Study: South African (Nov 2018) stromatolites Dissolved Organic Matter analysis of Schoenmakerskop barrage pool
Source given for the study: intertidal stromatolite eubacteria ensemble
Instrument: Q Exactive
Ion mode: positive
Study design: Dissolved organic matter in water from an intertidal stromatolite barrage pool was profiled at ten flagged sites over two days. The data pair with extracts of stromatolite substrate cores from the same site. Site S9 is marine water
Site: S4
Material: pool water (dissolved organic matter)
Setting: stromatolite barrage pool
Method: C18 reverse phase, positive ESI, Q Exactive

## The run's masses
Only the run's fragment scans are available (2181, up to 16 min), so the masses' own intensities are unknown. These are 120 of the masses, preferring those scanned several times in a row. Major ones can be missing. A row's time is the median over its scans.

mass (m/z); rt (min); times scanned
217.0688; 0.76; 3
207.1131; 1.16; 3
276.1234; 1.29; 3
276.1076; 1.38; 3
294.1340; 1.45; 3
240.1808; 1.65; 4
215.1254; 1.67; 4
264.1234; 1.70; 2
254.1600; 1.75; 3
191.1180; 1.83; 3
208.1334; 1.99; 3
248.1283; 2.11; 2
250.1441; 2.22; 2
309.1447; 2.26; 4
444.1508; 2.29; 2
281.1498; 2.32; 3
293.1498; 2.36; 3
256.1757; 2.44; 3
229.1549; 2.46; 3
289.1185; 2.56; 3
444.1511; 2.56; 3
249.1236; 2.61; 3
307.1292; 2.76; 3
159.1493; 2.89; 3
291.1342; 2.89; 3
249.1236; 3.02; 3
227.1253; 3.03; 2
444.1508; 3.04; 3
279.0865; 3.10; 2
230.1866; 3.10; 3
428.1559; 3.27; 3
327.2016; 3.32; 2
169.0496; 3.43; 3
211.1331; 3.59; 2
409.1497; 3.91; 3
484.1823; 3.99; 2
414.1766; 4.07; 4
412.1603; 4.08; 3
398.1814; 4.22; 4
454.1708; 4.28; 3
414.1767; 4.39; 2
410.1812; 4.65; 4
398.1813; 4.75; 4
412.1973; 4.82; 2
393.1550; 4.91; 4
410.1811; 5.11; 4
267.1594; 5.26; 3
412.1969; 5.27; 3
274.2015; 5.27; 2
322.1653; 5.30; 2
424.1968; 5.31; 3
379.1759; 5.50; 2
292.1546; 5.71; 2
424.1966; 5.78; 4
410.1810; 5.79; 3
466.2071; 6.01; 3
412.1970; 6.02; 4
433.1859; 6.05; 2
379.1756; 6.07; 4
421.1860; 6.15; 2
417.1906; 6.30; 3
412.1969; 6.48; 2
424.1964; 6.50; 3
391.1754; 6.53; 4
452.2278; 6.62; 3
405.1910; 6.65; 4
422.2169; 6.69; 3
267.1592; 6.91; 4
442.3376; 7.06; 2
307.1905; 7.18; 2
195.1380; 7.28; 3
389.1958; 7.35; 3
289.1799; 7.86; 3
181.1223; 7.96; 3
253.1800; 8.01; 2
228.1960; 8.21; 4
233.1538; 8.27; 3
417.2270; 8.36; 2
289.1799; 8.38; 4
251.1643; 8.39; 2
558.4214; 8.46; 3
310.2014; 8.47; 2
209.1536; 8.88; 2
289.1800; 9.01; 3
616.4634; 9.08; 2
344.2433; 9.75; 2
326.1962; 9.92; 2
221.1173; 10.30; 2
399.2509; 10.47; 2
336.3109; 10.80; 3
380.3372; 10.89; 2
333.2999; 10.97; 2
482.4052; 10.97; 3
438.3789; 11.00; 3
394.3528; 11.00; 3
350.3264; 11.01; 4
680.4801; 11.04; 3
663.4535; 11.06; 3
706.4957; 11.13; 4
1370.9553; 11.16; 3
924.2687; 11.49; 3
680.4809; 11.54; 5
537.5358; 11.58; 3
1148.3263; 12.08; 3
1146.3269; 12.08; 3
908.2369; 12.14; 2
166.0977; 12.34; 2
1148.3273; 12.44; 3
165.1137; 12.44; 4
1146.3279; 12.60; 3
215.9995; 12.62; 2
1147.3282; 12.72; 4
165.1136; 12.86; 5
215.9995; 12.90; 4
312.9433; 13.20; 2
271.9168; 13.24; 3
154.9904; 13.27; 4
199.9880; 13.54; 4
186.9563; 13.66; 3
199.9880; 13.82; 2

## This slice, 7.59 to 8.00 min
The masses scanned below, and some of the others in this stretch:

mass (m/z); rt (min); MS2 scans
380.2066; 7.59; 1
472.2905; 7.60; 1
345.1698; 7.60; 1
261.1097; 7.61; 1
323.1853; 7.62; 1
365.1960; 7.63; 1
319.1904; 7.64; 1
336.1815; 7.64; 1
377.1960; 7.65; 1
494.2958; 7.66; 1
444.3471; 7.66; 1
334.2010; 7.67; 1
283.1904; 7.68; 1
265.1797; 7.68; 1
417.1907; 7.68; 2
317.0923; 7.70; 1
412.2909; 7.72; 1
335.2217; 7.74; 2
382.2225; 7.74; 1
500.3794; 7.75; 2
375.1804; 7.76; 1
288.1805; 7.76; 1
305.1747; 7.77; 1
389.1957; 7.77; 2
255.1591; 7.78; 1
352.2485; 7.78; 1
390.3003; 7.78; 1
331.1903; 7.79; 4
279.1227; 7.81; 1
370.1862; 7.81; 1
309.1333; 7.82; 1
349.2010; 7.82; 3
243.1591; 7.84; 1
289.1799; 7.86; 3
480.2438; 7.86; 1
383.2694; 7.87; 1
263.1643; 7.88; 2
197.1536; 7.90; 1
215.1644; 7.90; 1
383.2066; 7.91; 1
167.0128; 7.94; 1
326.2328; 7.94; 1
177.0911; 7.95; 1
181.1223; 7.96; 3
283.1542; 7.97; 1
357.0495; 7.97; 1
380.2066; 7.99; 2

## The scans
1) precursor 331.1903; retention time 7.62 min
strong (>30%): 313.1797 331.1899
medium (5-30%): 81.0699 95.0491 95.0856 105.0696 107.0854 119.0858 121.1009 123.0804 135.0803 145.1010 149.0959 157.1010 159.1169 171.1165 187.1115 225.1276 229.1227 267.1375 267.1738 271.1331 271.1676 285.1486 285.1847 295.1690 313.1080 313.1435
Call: The ion is C20H27O4+.
Annotated peaks: 331.1899 precursor | 313.1797 C20H25O3+ | 295.1690 C20H23O2+ | 285.1847 C19H25O2+ | 285.1486 C18H21O3+ | 271.1331 C17H19O3+ | 267.1738 C19H23O+ | 267.1375 C18H19O2+ | 229.1227 C15H17O2+ | 225.1276 C16H17O+ | 187.1115 C13H15O+ | 171.1165 C13H15+ | 159.1169 C12H15+ | 157.1010 C12H13+ | 149.0959 C10H13O+ | 145.1010 C11H13+ | 123.0804 C8H11O+ | 119.0858 C9H11+ | 107.0854 C8H11+ | 105.0696 C8H9+ | 95.0856 C7H11+ | 95.0491 C6H7O+ | 81.0699 C6H9+

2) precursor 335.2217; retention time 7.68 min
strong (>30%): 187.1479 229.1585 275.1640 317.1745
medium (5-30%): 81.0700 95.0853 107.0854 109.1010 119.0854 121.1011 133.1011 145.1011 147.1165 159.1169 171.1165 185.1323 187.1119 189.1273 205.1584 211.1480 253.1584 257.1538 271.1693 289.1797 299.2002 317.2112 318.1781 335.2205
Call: The ion is C20H31O4+.
Annotated peaks: 335.2205 precursor | 317.2112 C20H29O3+ | 299.2002 C20H27O2+ | 289.1797 C18H25O3+ | 275.1640 C17H23O3+ | 271.1693 C18H23O2+ | 257.1538 C17H21O2+ | 253.1584 C18H21O+ | 229.1585 C16H21O+ | 205.1584 C14H21O+ | 189.1273 C13H17O+ | 187.1479 C14H19+ | 187.1119 C13H15O+ | 185.1323 C14H17+ | 171.1165 C13H15+ | 159.1169 C12H15+ | 147.1165 C11H15+ | 145.1011 C11H13+ | 119.0854 C9H11+ | 109.1010 C8H13+ | 107.0854 C8H11+ | 95.0853 C7H11+ | 81.0700 C6H9+

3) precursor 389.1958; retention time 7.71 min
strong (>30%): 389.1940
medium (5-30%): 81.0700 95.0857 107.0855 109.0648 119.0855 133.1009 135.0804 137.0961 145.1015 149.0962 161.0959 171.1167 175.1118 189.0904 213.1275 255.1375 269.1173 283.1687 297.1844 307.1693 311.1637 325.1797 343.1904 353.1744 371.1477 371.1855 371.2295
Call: The ion is C22H29O6+.
Annotated peaks: 389.1940 precursor | 371.1855 C22H27O5+ | 353.1744 C22H25O4+ | 343.1904 C21H27O4+ | 325.1797 C21H25O3+ | 311.1637 C20H23O3+ | 307.1693 C21H23O2+ | 297.1844 C20H25O2+ | 283.1687 C19H23O2+ | 269.1173 C17H17O3+ | 255.1375 C17H19O2+ | 213.1275 C15H17O+ | 189.0904 C12H13O2+ | 175.1118 C12H15O+ | 171.1167 C13H15+ | 161.0959 C11H13O+ | 149.0962 C10H13O+ | 145.1015 C11H13+ | 137.0961 C9H13O+ | 119.0855 C9H11+ | 109.0648 C7H9O+ | 107.0855 C8H11+ | 95.0857 C7H11+ | 81.0700 C6H9+

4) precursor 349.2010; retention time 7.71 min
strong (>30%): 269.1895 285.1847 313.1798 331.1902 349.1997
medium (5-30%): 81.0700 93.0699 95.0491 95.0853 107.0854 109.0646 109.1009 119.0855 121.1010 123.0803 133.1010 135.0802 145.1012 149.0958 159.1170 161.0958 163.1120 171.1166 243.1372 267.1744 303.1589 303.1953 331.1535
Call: The ion is C20H29O5+.
Annotated peaks: 349.1997 precursor | 331.1902 C20H27O4+ | 313.1798 C20H25O3+ | 303.1953 C19H27O3+ | 303.1589 C18H23O4+ | 285.1847 C19H25O2+ | 269.1895 C19H25O+ | 267.1744 C19H23O+ | 243.1372 C16H19O2+ | 171.1166 C13H15+ | 163.1120 C11H15O+ | 161.0958 C11H13O+ | 159.1170 C12H15+ | 149.0958 C10H13O+ | 145.1012 C11H13+ | 123.0803 C8H11O+ | 119.0855 C9H11+ | 109.1009 C8H13+ | 109.0646 C7H9O+ | 107.0854 C8H11+ | 95.0853 C7H11+ | 95.0491 C6H7O+ | 93.0699 C7H9+ | 81.0700 C6H9+

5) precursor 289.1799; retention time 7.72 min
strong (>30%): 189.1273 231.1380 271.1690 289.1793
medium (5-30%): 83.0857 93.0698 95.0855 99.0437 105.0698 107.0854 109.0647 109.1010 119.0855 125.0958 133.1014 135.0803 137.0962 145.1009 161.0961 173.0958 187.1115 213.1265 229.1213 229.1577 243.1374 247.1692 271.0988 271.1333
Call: The ion is C18H25O3+.
Annotated peaks: 289.1793 precursor | 271.1690 C18H23O2+ | 247.1692 C16H23O2+ | 243.1374 C16H19O2+ | 231.1380 C15H19O2+ | 229.1577 C16H21O+ | 229.1213 C15H17O2+ | 213.1265 C15H17O+ | 189.1273 C13H17O+ | 187.1115 C13H15O+ | 173.0958 C12H13O+ | 161.0961 C11H13O+ | 145.1009 C11H13+ | 137.0962 C9H13O+ | 125.0958 C8H13O+ | 119.0855 C9H11+ | 109.1010 C8H13+ | 109.0647 C7H9O+ | 107.0854 C8H11+ | 105.0698 C8H9+ | 99.0437 C5H7O2+ | 95.0855 C7H11+ | 93.0698 C7H9+ | 83.0857 C6H11+

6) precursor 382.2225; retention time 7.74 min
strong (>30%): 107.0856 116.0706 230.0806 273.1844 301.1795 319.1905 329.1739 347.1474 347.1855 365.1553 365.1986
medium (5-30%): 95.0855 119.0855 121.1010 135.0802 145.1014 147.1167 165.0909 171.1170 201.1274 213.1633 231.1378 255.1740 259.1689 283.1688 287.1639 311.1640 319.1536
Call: The ion is C20H32NO6+.
Annotated peaks: 347.1855 C20H27O5+ | 329.1739 C20H25O4+ | 319.1905 C19H27O4+ | 319.1536 C18H23O5+ | 311.1640 C20H23O3+ | 301.1795 C19H25O3+ | 287.1639 C18H23O3+ | 283.1688 C19H23O2+ | 273.1844 C18H25O2+ | 259.1689 C17H23O2+ | 255.1740 C18H23O+ | 231.1378 C15H19O2+ | 213.1633 C16H21+ | 201.1274 C14H17O+ | 171.1170 C13H15+ | 165.0909 C10H13O2+ | 147.1167 C11H15+ | 145.1014 C11H13+ | 119.0855 C9H11+ | 107.0856 C8H11+ | 95.0855 C7H11+

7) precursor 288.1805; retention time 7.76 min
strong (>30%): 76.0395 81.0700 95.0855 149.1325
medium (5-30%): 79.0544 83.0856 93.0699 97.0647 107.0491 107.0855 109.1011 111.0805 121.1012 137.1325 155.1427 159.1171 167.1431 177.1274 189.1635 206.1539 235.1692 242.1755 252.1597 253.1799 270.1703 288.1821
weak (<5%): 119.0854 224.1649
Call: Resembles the [M+H]+ spectrum of 3-hydroxyundecanoyl glycine (CCCCCCCCC(O)CC(=O)NCC(=O)O, m/z 260.1856); the precursor differs by +CO. Likely C14H25NO5, observed as [M+H]+. The link is tentative.
Annotated peaks: 288.1821 precursor | 270.1703 C14H24NO4+ | 242.1755 C13H24NO3+ | 224.1649 C13H22NO2+ | 177.1274 C12H17O+ | 167.1431 C11H19O+ | 149.1325 C11H17+ | 111.0805 C7H11O+ | 109.1011 C8H13+ | 107.0855 C8H11+ | 107.0491 C7H7O+ | 97.0647 C6H9O+ | 95.0855 C7H11+ | 93.0699 C7H9+ | 83.0856 C6H11+ | 81.0700 C6H9+ | 79.0544 C6H7+ | 76.0395 C2H6NO2+

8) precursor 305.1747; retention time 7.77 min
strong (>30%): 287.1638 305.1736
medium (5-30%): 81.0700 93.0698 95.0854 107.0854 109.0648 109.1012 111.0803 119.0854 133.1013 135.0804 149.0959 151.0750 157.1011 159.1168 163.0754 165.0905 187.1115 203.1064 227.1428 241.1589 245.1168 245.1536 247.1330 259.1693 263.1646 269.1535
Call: The ion is C18H25O4+.
Annotated peaks: 305.1736 precursor | 287.1638 C18H23O3+ | 269.1535 C18H21O2+ | 263.1646 C16H23O3+ | 259.1693 C17H23O2+ | 247.1330 C15H19O3+ | 245.1536 C16H21O2+ | 245.1168 C15H17O3+ | 241.1589 C17H21O+ | 227.1428 C16H19O+ | 203.1064 C13H15O2+ | 187.1115 C13H15O+ | 165.0905 C10H13O2+ | 163.0754 C10H11O2+ | 159.1168 C12H15+ | 157.1011 C12H13+ | 151.0750 C9H11O2+ | 149.0959 C10H13O+ | 119.0854 C9H11+ | 111.0803 C7H11O+ | 109.1012 C8H13+ | 109.0648 C7H9O+ | 107.0854 C8H11+ | 95.0854 C7H11+ | 93.0698 C7H9+ | 81.0700 C6H9+

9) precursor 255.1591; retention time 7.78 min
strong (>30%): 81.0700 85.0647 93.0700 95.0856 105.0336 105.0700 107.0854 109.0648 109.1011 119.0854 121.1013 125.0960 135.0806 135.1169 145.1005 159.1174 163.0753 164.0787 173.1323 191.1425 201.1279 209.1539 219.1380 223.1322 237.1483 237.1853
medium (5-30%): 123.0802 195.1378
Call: Likely formula C14H22O4 ([M+H]+, ion C14H23O4+).
Annotated peaks: 237.1483 C14H21O3+ | 223.1322 C13H19O3+ | 219.1380 C14H19O2+ | 209.1539 C13H21O2+ | 201.1279 C14H17O+ | 195.1378 C12H19O2+ | 191.1425 C13H19O+ | 173.1323 C13H17+ | 159.1174 C12H15+ | 145.1005 C11H13+ | 135.1169 C10H15+ | 125.0960 C8H13O+ | 123.0802 C8H11O+ | 119.0854 C9H11+ | 109.1011 C8H13+ | 109.0648 C7H9O+ | 107.0854 C8H11+ | 105.0700 C8H9+ | 105.0336 C7H5O+ | 95.0856 C7H11+ | 93.0700 C7H9+ | 85.0647 C5H9O+ | 81.0700 C6H9+

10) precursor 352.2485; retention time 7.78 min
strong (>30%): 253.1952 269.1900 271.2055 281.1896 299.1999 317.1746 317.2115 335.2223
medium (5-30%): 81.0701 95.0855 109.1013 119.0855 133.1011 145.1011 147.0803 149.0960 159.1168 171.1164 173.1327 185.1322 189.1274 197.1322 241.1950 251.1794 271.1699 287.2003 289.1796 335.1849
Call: Likely formula C20H30O4 ([M+NH4]+, ion C20H34NO4+). Likely class: Prenol lipids.
Annotated peaks: 335.2223 C20H31O4+ | 317.2115 C20H29O3+ | 299.1999 C20H27O2+ | 289.1796 C18H25O3+ | 287.2003 C19H27O2+ | 281.1896 C20H25O+ | 271.2055 C19H27O+ | 271.1699 C18H23O2+ | 269.1900 C19H25O+ | 253.1952 C19H25+ | 251.1794 C19H23+ | 241.1950 C18H25+ | 189.1274 C13H17O+ | 185.1322 C14H17+ | 173.1327 C13H17+ | 171.1164 C13H15+ | 159.1168 C12H15+ | 149.0960 C10H13O+ | 147.0803 C10H11O+ | 145.1011 C11H13+ | 119.0855 C9H11+ | 109.1013 C8H13+ | 95.0855 C7H11+ | 81.0701 C6H9+

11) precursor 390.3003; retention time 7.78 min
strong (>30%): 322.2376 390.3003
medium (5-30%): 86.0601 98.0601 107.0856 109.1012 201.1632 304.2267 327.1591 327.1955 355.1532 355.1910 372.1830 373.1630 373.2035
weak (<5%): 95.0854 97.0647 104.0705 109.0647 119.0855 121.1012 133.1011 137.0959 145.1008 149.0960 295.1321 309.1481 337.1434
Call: The ion is C24H40NO3+.
Annotated peaks: 390.3003 precursor | 322.2376 C19H32NO3+ | 304.2267 C19H30NO2+ | 201.1632 C15H21+ | 149.0960 C10H13O+ | 145.1008 C11H13+ | 137.0959 C9H13O+ | 119.0855 C9H11+ | 109.1012 C8H13+ | 109.0647 C7H9O+ | 107.0856 C8H11+ | 104.0705 C4H10NO2+ | 98.0601 C5H8NO+ | 97.0647 C6H9O+ | 95.0854 C7H11+ | 86.0601 C4H8NO+

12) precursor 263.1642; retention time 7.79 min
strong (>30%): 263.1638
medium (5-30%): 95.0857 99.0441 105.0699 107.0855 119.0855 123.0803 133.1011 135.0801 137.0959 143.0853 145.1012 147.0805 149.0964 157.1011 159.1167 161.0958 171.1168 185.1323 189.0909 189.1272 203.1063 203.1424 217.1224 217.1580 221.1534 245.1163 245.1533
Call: The ion is C16H23O3+.
Annotated peaks: 263.1638 precursor | 245.1533 C16H21O2+ | 221.1534 C14H21O2+ | 217.1580 C15H21O+ | 217.1224 C14H17O2+ | 203.1424 C14H19O+ | 203.1063 C13H15O2+ | 189.1272 C13H17O+ | 189.0909 C12H13O2+ | 185.1323 C14H17+ | 171.1168 C13H15+ | 161.0958 C11H13O+ | 159.1167 C12H15+ | 157.1011 C12H13+ | 149.0964 C10H13O+ | 147.0805 C10H11O+ | 145.1012 C11H13+ | 143.0853 C11H11+ | 137.0959 C9H13O+ | 123.0803 C8H11O+ | 119.0855 C9H11+ | 107.0855 C8H11+ | 105.0699 C8H9+ | 99.0441 C5H7O2+ | 95.0857 C7H11+

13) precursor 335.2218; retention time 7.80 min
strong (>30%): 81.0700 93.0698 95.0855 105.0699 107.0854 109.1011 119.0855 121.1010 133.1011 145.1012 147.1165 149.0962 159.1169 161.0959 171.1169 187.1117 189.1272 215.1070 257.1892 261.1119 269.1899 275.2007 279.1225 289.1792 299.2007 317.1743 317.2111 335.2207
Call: Appears at about the same time as scan 10, and together they fit one molecule, C20H30O4, as [M+NH4]+ there and [M+H]+ here. That would make the ion C20H31O4+.
Annotated peaks: 335.2207 precursor | 317.2111 C20H29O3+ | 299.2007 C20H27O2+ | 289.1792 C18H25O3+ | 275.2007 C18H27O2+ | 269.1899 C19H25O+ | 257.1892 C18H25O+ | 189.1272 C13H17O+ | 187.1117 C13H15O+ | 171.1169 C13H15+ | 161.0959 C11H13O+ | 159.1169 C12H15+ | 149.0962 C10H13O+ | 147.1165 C11H15+ | 145.1012 C11H13+ | 119.0855 C9H11+ | 109.1011 C8H13+ | 107.0854 C8H11+ | 105.0699 C8H9+ | 95.0855 C7H11+ | 93.0698 C7H9+ | 81.0700 C6H9+

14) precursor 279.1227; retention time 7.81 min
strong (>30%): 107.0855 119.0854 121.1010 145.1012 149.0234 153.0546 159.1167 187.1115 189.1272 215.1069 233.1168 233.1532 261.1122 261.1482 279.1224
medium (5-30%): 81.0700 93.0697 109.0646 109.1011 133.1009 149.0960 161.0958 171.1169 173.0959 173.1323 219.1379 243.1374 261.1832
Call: The ion is C15H19O5+.
Annotated peaks: 279.1224 precursor | 261.1122 C15H17O4+ | 233.1168 C14H17O3+ | 215.1069 C14H15O2+ | 189.1272 C13H17O+ | 187.1115 C13H15O+ | 173.1323 C13H17+ | 173.0959 C12H13O+ | 171.1169 C13H15+ | 161.0958 C11H13O+ | 159.1167 C12H15+ | 153.0546 C8H9O3+ | 149.0960 C10H13O+ | 149.0234 C8H5O3+ | 145.1012 C11H13+ | 119.0854 C9H11+ | 109.1011 C8H13+ | 109.0646 C7H9O+ | 107.0855 C8H11+ | 93.0697 C7H9+ | 81.0700 C6H9+

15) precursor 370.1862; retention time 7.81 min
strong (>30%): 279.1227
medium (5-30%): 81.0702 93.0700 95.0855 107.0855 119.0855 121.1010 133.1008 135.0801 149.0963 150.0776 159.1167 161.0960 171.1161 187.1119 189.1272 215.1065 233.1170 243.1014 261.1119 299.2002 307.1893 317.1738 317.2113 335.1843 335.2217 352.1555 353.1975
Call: Likely formula C18H24O7 ([M+NH4]+, ion C18H28NO7+).
Annotated peaks: 279.1227 C15H19O5+ | 261.1119 C15H17O4+ | 243.1014 C15H15O3+ | 233.1170 C14H17O3+ | 189.1272 C13H17O+ | 187.1119 C13H15O+ | 171.1161 C13H15+ | 161.0960 C11H13O+ | 159.1167 C12H15+ | 149.0963 C10H13O+ | 119.0855 C9H11+ | 107.0855 C8H11+ | 95.0855 C7H11+ | 93.0700 C7H9+ | 81.0702 C6H9+

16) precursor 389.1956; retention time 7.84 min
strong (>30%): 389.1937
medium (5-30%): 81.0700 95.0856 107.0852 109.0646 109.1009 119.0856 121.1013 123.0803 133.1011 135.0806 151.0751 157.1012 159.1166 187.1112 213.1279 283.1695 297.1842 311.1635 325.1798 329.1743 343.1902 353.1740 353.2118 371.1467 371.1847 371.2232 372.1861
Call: The ion is C22H29O6+.
Annotated peaks: 389.1937 precursor | 371.1847 C22H27O5+ | 353.1740 C22H25O4+ | 343.1902 C21H27O4+ | 329.1743 C20H25O4+ | 325.1798 C21H25O3+ | 311.1635 C20H23O3+ | 297.1842 C20H25O2+ | 283.1695 C19H23O2+ | 213.1279 C15H17O+ | 187.1112 C13H15O+ | 159.1166 C12H15+ | 157.1012 C12H13+ | 151.0751 C9H11O2+ | 123.0803 C8H11O+ | 119.0856 C9H11+ | 109.1009 C8H13+ | 109.0646 C7H9O+ | 107.0852 C8H11+ | 95.0856 C7H11+ | 81.0700 C6H9+

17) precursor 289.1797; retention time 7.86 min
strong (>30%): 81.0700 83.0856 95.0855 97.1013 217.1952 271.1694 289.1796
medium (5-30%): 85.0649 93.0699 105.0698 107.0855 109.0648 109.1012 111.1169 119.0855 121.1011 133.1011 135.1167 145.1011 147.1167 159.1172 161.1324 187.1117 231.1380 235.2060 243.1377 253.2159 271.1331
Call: The ion is C18H25O3+.
Annotated peaks: 289.1796 precursor | 271.1694 C18H23O2+ | 243.1377 C16H19O2+ | 231.1380 C15H19O2+ | 217.1952 C16H25+ | 187.1117 C13H15O+ | 161.1324 C12H17+ | 159.1172 C12H15+ | 147.1167 C11H15+ | 145.1011 C11H13+ | 135.1167 C10H15+ | 119.0855 C9H11+ | 111.1169 C8H15+ | 109.1012 C8H13+ | 109.0648 C7H9O+ | 107.0855 C8H11+ | 105.0698 C8H9+ | 97.1013 C7H13+ | 95.0855 C7H11+ | 93.0699 C7H9+ | 85.0649 C5H9O+ | 83.0856 C6H11+ | 81.0700 C6H9+

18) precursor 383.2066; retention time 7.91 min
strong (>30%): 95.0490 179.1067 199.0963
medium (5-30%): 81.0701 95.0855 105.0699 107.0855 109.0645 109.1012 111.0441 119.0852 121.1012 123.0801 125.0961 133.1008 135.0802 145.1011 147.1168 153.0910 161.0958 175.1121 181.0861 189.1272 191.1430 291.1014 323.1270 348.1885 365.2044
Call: Best ion formula, uncertain: C20H31O7+.
Annotated peaks: 199.0963 C10H15O4+ | 191.1430 C13H19O+ | 189.1272 C13H17O+ | 181.0861 C10H13O3+ | 179.1067 C11H15O2+ | 175.1121 C12H15O+ | 161.0958 C11H13O+ | 153.0910 C9H13O2+ | 147.1168 C11H15+ | 145.1011 C11H13+ | 125.0961 C8H13O+ | 123.0801 C8H11O+ | 119.0852 C9H11+ | 111.0441 C6H7O2+ | 109.1012 C8H13+ | 109.0645 C7H9O+ | 107.0855 C8H11+ | 105.0699 C8H9+ | 95.0855 C7H11+ | 95.0490 C6H7O+ | 81.0701 C6H9+

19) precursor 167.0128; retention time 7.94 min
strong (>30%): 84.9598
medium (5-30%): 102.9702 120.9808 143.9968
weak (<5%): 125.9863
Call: Reads as inorganic or metal-containing ion.

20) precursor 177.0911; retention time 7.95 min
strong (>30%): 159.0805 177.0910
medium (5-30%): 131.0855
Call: The ion is C11H13O2+.
Annotated peaks: 177.0910 precursor | 159.0805 C11H11O+ | 131.0855 C10H11+

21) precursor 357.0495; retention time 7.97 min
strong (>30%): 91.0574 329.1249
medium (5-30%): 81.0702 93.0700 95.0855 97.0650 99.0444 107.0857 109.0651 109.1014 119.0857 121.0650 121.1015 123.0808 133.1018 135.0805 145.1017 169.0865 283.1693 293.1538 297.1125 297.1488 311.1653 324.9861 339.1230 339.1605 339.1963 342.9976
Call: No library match. No confident formula. By mass alone: 145.1017 C11H13+, 123.0808 C8H11O+, 121.0650 C8H9O+, 119.0857 C9H11+, 109.1014 C8H13+, 109.0651 C7H9O+, 107.0857 C8H11+, 99.0444 C5H7O2+, 97.0650 C6H9O+, 95.0855 C7H11+, 93.0700 C7H9+, 81.0702 C6H9+.

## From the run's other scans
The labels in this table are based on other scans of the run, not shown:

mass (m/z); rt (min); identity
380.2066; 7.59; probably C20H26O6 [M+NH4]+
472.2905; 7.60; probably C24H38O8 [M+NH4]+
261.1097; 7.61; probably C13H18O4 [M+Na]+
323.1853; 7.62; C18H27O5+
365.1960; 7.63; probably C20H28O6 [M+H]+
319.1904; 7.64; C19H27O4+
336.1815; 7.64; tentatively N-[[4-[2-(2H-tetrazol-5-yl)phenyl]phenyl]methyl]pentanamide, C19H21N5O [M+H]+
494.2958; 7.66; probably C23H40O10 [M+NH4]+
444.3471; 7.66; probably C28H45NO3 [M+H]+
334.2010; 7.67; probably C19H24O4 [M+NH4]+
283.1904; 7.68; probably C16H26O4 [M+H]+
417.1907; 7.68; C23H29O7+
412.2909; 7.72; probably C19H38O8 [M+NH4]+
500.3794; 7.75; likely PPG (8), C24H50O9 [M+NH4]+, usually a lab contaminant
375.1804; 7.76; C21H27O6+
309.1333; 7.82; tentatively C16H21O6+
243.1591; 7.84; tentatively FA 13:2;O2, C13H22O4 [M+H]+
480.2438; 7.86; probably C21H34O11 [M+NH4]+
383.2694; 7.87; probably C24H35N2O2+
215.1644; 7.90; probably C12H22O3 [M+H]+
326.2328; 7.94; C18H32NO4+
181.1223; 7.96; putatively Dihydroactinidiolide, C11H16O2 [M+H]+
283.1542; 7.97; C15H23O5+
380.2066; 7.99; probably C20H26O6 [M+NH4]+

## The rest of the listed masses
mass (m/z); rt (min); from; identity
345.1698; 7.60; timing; probably [M+H-H2O]+ of the molecule that gives 380.2066 (C20H26O6)
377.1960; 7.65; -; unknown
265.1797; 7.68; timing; probably [M+H-H2O]+ of the molecule that gives 283.1904 (C16H26O4)
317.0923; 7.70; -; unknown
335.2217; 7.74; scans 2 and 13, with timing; probably [M+H]+ of the molecule that gives 352.2485 (C20H30O4)
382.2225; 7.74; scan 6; C20H32NO6+
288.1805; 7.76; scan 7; probably C14H25NO5 [M+H]+
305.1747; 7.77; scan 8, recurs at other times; C18H25O4+ (perhaps background, or a peak's tail)
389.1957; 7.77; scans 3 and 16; C22H29O6+
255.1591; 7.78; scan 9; probably C14H22O4 [M+H]+
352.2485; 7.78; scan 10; probably C20H30O4 [M+NH4]+
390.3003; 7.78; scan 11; C24H40NO3+
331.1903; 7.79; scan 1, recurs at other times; C20H27O4+ (perhaps background, or a peak's tail)
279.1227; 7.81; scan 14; C15H19O5+
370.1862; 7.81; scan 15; probably C18H24O7 [M+NH4]+
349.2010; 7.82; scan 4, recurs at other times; C20H29O5+ (perhaps background, or a peak's tail)
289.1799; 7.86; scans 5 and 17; C18H25O3+
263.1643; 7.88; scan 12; C16H23O3+
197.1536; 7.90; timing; probably [M+H-H2O]+ of the molecule that gives 215.1644 (C12H22O3)
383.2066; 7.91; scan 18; tentatively C20H31O7+
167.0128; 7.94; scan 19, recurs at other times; probably an inorganic or metal-containing ion (perhaps background, or a peak's tail)
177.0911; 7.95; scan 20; C11H13O2+
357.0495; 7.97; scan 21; unknown

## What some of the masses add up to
- At 7.59 min, 2 masses probably come from one molecule, C20H26O6: 380.2066 [M+NH4]+ and 345.1698 [M+H-H2O]+.
- At 7.68 min, 2 masses probably come from one molecule, C16H26O4: 283.1904 [M+H]+ and 265.1797 [M+H-H2O]+.
- At 7.78 min, 2 masses probably come from one molecule, C20H30O4: 352.2485 [M+NH4]+ and 335.2217 [M+H]+.
- At 7.90 min, 2 masses probably come from one molecule, C12H22O3: 215.1644 [M+H]+ and 197.1536 [M+H-H2O]+.